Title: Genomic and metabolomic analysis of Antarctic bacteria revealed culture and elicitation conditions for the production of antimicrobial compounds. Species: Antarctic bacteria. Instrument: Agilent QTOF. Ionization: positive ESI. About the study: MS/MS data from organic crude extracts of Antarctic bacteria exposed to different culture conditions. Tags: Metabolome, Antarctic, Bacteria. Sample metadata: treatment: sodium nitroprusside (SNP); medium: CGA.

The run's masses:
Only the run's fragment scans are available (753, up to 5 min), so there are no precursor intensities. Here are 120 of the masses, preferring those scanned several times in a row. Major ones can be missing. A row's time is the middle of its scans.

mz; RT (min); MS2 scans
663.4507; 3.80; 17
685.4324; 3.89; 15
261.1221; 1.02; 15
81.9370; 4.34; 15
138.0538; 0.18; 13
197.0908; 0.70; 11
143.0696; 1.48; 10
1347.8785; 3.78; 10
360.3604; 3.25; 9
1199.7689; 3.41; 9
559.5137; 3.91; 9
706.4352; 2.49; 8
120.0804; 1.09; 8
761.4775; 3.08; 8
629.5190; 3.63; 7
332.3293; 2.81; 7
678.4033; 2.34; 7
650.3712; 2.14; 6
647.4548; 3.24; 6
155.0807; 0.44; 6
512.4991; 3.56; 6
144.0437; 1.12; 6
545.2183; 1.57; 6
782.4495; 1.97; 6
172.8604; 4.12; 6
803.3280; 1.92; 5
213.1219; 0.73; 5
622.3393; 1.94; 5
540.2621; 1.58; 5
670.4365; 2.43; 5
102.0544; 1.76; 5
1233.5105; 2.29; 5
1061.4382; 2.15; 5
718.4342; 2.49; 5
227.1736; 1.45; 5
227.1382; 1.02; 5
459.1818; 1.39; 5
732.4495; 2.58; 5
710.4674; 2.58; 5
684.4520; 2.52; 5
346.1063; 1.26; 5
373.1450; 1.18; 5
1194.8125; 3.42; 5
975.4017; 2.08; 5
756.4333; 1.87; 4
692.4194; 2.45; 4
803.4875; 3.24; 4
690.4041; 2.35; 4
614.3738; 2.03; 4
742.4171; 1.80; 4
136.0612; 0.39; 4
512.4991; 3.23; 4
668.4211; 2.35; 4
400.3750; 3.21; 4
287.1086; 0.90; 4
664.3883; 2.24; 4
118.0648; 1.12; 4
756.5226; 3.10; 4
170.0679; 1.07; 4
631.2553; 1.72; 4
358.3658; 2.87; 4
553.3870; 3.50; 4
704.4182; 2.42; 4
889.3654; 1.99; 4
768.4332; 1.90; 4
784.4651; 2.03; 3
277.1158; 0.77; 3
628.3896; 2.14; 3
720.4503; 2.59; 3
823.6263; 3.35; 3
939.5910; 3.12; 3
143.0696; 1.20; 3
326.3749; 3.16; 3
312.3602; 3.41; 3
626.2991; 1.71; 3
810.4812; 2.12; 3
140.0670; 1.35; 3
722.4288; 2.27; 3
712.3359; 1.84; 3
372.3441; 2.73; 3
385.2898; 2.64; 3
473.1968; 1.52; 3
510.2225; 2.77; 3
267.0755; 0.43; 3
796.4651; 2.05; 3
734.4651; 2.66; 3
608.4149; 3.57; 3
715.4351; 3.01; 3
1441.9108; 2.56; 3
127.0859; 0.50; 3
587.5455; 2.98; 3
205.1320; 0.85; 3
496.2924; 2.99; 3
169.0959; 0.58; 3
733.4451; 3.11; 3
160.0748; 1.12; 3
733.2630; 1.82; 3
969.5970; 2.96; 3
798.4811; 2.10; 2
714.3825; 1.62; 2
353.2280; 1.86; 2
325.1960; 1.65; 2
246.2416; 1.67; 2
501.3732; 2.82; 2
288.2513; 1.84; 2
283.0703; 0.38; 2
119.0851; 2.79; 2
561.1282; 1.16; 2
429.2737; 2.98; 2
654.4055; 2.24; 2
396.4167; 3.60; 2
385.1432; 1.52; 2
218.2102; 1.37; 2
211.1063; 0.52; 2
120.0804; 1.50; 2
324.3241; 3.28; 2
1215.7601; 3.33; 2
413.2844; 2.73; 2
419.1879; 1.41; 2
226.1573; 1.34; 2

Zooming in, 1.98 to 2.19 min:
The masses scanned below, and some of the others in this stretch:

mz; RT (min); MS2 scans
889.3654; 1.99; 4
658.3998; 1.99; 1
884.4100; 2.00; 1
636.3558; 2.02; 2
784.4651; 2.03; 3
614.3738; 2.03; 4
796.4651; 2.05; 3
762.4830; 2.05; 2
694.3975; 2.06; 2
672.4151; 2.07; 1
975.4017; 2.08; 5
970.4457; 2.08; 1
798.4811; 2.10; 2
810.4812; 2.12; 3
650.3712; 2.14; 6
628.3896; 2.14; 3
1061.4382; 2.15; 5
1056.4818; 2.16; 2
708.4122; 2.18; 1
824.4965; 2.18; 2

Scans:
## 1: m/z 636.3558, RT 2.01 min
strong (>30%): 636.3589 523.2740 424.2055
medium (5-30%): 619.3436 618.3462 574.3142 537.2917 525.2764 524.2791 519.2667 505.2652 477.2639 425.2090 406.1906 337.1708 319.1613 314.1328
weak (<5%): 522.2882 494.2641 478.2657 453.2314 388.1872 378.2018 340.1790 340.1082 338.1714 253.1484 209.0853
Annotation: C29H51N5NaO9+; most likely C29H51N5O9 as [M+Na]+. No structure assigned. This ion alone may not settle the call. Confidence 0.78.
Peak assignments:
  574.3142 C27H45N5NaO7+ loss of C2H6O2
  618.3462 C29H49N5NaO8+ loss of H2O
  636.3589 C29H51N5NaO9+ precursor

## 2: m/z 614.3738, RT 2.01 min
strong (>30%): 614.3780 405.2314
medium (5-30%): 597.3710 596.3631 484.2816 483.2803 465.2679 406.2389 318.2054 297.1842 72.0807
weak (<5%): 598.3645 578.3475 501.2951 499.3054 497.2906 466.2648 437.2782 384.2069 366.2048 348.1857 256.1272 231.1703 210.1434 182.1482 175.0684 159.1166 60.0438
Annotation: Elutes with scan 1, and together they fit one molecule, C29H51N5O9, as [M+Na]+ there and [M+H]+ here. So this ion is probably C29H52N5O9+.
Peak assignments:
  60.0438 C2H6NO+
  72.0807 C4H10N+
  159.1166 C12H15+
  210.1434 C7H20N3O4+
  231.1703 C11H23N2O3+
  256.1272 C11H18N3O4+
  297.1842 C20H25O2+
  318.2054 C19H28NO3+
  348.1857 C13H26N5O6+
  366.2048 C18H28N3O5+
  384.2069 C13H30N5O8+
  405.2314 C17H33N4O7+
  465.2679 C23H37N4O6+
  497.2906 C24H41N4O7+
  578.3475 C29H48N5O7+ loss of 2 H2O
  596.3631 C29H50N5O8+ loss of H2O
  614.3780 C29H52N5O9+ precursor
Structure candidates for C29H51N5O9 [M+H]+, most likely first:
  Stephensiolide B, CCCCCCCC(=O)NC1C(=O)NC(CO)C(=O)NC(CO)C(=O)NC(C(C)C)C(=O)NC(C(C)CC)C(=O)OC1C: 15%
  other: 85%

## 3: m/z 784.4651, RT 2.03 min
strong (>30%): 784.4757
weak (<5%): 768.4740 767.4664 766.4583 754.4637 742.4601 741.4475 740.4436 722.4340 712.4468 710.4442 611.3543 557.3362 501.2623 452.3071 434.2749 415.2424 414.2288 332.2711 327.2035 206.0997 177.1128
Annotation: Mass differences fit H2O to 766.4583, C2H2O to 742.4601.

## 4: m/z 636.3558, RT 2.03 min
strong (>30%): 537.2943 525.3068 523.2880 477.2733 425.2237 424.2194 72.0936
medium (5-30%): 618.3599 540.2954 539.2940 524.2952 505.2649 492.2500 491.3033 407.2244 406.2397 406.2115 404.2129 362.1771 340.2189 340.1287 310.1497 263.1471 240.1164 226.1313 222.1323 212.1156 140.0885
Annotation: C29H51N5NaO9+; most likely C29H51N5O9 as [M+Na]+. No structure assigned. This ion alone may not settle the call. Confidence 0.77.
Peak assignments:
  240.1164 C7H18N3O6+
  537.2943 C26H41N4O8+
  540.2954 C23H43N5NaO8+ loss of C6H8O

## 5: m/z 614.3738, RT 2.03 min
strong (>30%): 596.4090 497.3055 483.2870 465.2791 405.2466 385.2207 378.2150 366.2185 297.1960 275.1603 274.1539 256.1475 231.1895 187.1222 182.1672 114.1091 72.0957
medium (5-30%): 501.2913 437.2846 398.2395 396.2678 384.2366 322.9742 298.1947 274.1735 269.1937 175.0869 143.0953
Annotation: Elutes with scan 1, and together they fit one molecule, C29H51N5O9, as [M+Na]+ there and [M+H]+ here. That would make the ion C29H52N5O9+.
Peak assignments:
  175.0869 C10H11N2O+
  187.1222 C12H15N2+
  256.1475 C8H22N3O6+
  269.1937 C13H25N4O2+
  274.1539 C15H20N3O2+
  274.1735 C12H24N3O4+
  275.1603 C12H23N2O5+
  297.1960 C19H25N2O+
  298.1947 C11H28N3O6+
  378.2150 C18H28N5O4+
  396.2678 C17H38N3O7+
  483.2870 C28H39N2O5+
Structure candidates for C29H51N5O9 [M+H]+, most likely first:
  Stephensiolide B, CCCCCCCC(=O)NC1C(=O)NC(CO)C(=O)NC(CO)C(=O)NC(C(C)C)C(=O)NC(C(C)CC)C(=O)OC1C: 11%
  other: 89%

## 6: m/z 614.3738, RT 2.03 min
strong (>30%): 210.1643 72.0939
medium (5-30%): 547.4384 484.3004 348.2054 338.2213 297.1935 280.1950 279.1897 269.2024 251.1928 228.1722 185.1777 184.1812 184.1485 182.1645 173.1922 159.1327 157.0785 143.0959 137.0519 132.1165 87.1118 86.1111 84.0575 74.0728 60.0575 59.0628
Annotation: Appears at about the same time as scan 1, and together they fit one molecule, C29H51N5O9, as [M+Na]+ there and [M+H]+ here. The ion is then C29H52N5O9+.
Peak assignments:
  182.1645 C10H20N3+
  184.1812 C10H22N3+
  269.2024 C18H25N2+
  279.1897 C12H27N2O5+
  280.1950 C10H26N5O4+
  348.2054 C17H26N5O3+
Structure candidates for C29H51N5O9 [M+H]+, most likely first:
  Stephensiolide B, CCCCCCCC(=O)NC1C(=O)NC(CO)C(=O)NC(CO)C(=O)NC(C(C)C)C(=O)NC(C(C)CC)C(=O)OC1C: 11%
  other: 89%

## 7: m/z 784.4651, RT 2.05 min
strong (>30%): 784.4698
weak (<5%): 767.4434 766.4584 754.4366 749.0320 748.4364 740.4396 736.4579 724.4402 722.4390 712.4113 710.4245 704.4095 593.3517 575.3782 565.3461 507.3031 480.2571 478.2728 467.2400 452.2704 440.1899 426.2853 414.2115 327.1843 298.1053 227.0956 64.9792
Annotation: Mass differences fit NH3 to 767.4434, H2O to 766.4584, CH4S to 736.4579, C2H4O2 to 724.4402.

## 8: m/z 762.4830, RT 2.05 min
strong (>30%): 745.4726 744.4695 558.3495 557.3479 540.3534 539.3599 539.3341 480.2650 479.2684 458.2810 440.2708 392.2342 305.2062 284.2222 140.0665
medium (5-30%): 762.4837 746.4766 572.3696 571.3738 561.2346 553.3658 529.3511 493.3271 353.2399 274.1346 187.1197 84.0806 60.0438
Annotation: Mass differences fit H2O to 744.4695. Low-mass fragments fit 84.0806 C5H10N+, 60.0438 C2H6NO+.

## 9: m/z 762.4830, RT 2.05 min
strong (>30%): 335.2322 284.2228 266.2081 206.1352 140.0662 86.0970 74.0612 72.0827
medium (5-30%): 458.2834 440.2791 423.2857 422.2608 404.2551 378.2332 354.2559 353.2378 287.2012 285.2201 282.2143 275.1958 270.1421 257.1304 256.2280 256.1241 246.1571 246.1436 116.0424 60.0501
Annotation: Low-mass fragments fit 86.0970 C5H12N+, 74.0612 C3H8NO+.

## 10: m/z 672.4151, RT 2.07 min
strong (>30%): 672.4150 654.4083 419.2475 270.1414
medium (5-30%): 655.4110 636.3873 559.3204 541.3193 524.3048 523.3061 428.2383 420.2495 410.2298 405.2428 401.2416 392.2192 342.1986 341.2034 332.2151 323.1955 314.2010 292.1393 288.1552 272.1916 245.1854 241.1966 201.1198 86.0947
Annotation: Tentative composition C32H58N5O10+. This ion alone may not settle the call. Confidence 0.53.
Peak assignments:
  86.0947 C5H12N+
  241.1966 C18H25+
  245.1854 C12H25N2O3+
  288.1552 C12H22N3O5+
  314.2010 C10H28N5O6+
  323.1955 C17H27N2O4+
  332.2151 C15H30N3O5+
  392.2192 C20H30N3O5+
  401.2416 C18H33N4O6+
  405.2428 C20H37O8+
  410.2298 C20H32N3O6+
  419.2475 C18H35N4O7+
  428.2383 C20H34N3O7+
  523.3061 C26H43N4O7+
  541.3193 C26H45N4O8+
  559.3204 C27H47N2O10+
  654.4083 C32H56N5O9+ loss of H2O
  672.4150 C32H58N5O10+ precursor

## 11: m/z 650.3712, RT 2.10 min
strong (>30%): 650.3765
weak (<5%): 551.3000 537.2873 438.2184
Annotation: Tentative composition C30H53N5NaO9+. Confidence 0.70.
Structure candidates for C30H53N5O9 [M+Na]+, most likely first:
  CCC(CC)NC(=O)NC(C(=O)NC(CC(=O)C(C)(C)C)C(=O)NC(CC(=O)O)C(=O)NC(CC(C)C)C(=O)O)C(C)(C)C: 47%
  other: 53%

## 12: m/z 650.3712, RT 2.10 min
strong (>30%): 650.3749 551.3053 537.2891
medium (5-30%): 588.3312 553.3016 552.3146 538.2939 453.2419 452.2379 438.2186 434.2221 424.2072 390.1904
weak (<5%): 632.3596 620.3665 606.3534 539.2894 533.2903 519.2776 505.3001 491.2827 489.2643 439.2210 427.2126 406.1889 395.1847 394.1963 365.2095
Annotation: Tentative composition C30H53N5NaO9+. Confidence 0.78.
Peak assignments:
  427.2126 C17H32N4NaO7+
  620.3665 C29H51N5NaO8+ loss of CH2O
  632.3596 C30H51N5NaO8+ loss of H2O
  650.3749 C30H53N5NaO9+ precursor
Structure candidates for C30H53N5O9 [M+Na]+, most likely first:
  CCC(CC)NC(=O)NC(C(=O)NC(CC(=O)C(C)(C)C)C(=O)NC(CC(=O)O)C(=O)NC(CC(C)C)C(=O)O)C(C)(C)C: 21%
  other: 79%

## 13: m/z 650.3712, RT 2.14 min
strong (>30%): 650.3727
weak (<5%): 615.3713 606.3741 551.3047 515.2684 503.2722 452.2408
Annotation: C30H53N5NaO9+; most likely C30H53N5O9 as [M+Na]+. No structure assigned. This scan alone may not settle the call. Confidence 0.90.

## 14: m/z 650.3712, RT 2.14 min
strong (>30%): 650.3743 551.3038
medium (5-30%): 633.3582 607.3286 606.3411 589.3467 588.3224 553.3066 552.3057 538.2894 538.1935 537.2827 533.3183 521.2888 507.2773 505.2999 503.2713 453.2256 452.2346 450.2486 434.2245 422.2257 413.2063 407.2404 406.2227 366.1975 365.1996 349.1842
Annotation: C30H53N5NaO9+; most likely C30H53N5O9 as [M+Na]+. No structure assigned. This scan alone may not settle the call. Confidence 0.90.
Peak assignments:
  413.2063 C21H30N2NaO5+
  588.3224 C29H47N3NaO8+ loss of CH6N2O
  606.3411 C28H49N5NaO8+ loss of C2H4O
  607.3286 C28H48N4NaO9+ loss of C2H5N
  650.3743 C30H53N5NaO9+ precursor

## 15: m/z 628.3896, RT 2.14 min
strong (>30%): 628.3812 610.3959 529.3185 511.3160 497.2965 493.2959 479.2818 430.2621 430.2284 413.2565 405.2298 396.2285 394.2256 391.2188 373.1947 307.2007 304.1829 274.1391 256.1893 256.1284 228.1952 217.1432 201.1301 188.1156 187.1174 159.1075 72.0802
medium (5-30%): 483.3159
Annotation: Elutes with scan 13, and the two masses fit one molecule, C30H53N5O9, as [M+Na]+ there and [M+H]+ here. So this ion is probably C30H54N5O9+.
Peak assignments:
  72.0802 C4H10N+
  187.1174 C7H15N4O2+
  228.1952 C13H26NO2+
  256.1284 C11H18N3O4+
  256.1893 C14H26NO3+
  274.1391 C11H20N3O5+
  307.2007 C17H27N2O3+
  394.2256 C15H32N5O7+
  413.2565 C16H37N4O8+
  430.2284 C18H32N5O7+
  430.2621 C19H36N5O6+
  529.3185 C25H45N4O8+ loss of C5H9NO
Structure candidates for C30H53N5O9 [M+H]+, most likely first:
  Stephensiolide C, CCCCCCCCCC(=O)NC1C(=O)NC(CO)C(=O)NC(CO)C(=O)NC(C(C)C)C(=O)NC(C(C)C)C(=O)OC1C: 39%
  other: 61%

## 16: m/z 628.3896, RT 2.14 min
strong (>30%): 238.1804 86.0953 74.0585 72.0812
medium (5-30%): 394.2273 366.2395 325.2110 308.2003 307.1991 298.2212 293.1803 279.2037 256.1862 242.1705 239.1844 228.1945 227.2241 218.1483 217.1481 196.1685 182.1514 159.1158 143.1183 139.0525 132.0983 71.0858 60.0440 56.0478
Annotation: Elutes with scan 13, and together they fit one molecule, C30H53N5O9, as [M+Na]+ there and [M+H]+ here. So this ion is probably C30H54N5O9+.
Peak assignments:
  56.0478 C3H6N+
  60.0440 C2H6NO+
  71.0858 C5H11+
  72.0812 C4H10N+
  86.0953 C5H12N+
  139.0525 C11H7+
  143.1183 C7H15N2O+
  159.1158 C12H15+
  196.1685 C12H22NO+
  218.1483 C9H20N3O3+
  228.1945 C13H26NO2+
  238.1804 C14H24NO2+
  293.1803 C11H25N4O5+
  298.2212 C14H28N5O2+
  308.2003 C21H26NO+
  325.2110 C17H29N2O4+
  366.2395 C19H32N3O4+
  394.2273 C15H32N5O7+
Structure candidates for C30H53N5O9 [M+H]+, most likely first:
  Stephensiolide C, CCCCCCCCCC(=O)NC1C(=O)NC(CO)C(=O)NC(CO)C(=O)NC(C(C)C)C(=O)NC(C(C)C)C(=O)OC1C: 24%
  other: 76%

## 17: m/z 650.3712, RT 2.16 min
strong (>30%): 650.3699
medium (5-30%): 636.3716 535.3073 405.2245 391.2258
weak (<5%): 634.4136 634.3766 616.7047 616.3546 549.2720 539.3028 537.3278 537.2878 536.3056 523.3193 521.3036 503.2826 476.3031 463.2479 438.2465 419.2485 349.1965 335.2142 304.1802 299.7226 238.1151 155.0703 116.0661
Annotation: Tentative composition C30H53N5NaO9+. This scan alone may not settle the call. Confidence 0.76.
Peak assignments:
  155.0703 C8H11O3+
  335.2142 C15H31N2O6+
  391.2258 C17H36NaO8+
  549.2720 C26H42N2NaO9+
  650.3699 C30H53N5NaO9+ precursor
Structure candidates for C30H53N5O9 [M+Na]+, most likely first:
  CCC(CC)NC(=O)NC(C(=O)NC(CC(=O)C(C)(C)C)C(=O)NC(CC(=O)O)C(=O)NC(CC(C)C)C(=O)O)C(C)(C)C: 15%
  other: 85%

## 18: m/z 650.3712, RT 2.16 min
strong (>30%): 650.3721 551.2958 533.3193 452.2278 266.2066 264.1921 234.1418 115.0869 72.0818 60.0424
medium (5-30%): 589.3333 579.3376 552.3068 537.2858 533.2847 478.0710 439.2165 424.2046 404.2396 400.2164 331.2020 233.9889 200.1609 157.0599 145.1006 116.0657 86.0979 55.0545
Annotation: C30H53N5NaO9+; most likely C30H53N5O9 as [M+Na]+. No structure assigned. This scan alone may not settle the call. Confidence 0.88.
Peak assignments:
  55.0545 C4H7+
  72.0818 C4H10N+
  115.0869 C5H11N2O+
  145.1006 C11H13+
  157.0599 C6H9N2O3+
  233.9889 C6H4NO9+
  234.1418 C9H20N3O4+
  650.3721 C30H53N5NaO9+ precursor

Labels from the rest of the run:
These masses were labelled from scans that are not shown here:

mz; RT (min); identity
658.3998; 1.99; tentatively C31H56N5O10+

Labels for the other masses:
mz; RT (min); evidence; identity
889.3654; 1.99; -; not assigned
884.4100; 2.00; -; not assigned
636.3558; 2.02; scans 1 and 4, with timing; probably [M+Na]+ of the molecule that gives 614.3738 (C29H51N5O9)
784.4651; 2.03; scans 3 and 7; not assigned
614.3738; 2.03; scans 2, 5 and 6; probably C29H51N5O9 [M+H]+
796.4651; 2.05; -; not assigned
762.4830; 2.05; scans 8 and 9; not assigned
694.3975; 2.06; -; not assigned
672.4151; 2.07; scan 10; tentatively C32H58N5O10+
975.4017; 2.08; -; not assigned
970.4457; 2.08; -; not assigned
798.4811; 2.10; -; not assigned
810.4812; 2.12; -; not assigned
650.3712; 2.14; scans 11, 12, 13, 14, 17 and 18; probably C30H53N5O9 [M+Na]+
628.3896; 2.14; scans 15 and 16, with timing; probably [M+H]+ of the molecule that gives 650.3712 (C30H53N5O9)
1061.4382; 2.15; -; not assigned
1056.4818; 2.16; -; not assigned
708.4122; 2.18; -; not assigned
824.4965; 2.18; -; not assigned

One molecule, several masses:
- At 2.03 min, 2 masses probably come from one molecule, C29H51N5O9: 614.3738 [M+H]+ and 636.3558 [M+Na]+.
- At 2.14 min, 2 masses probably come from one molecule, C30H53N5O9: 650.3712 [M+Na]+ and 628.3896 [M+H]+.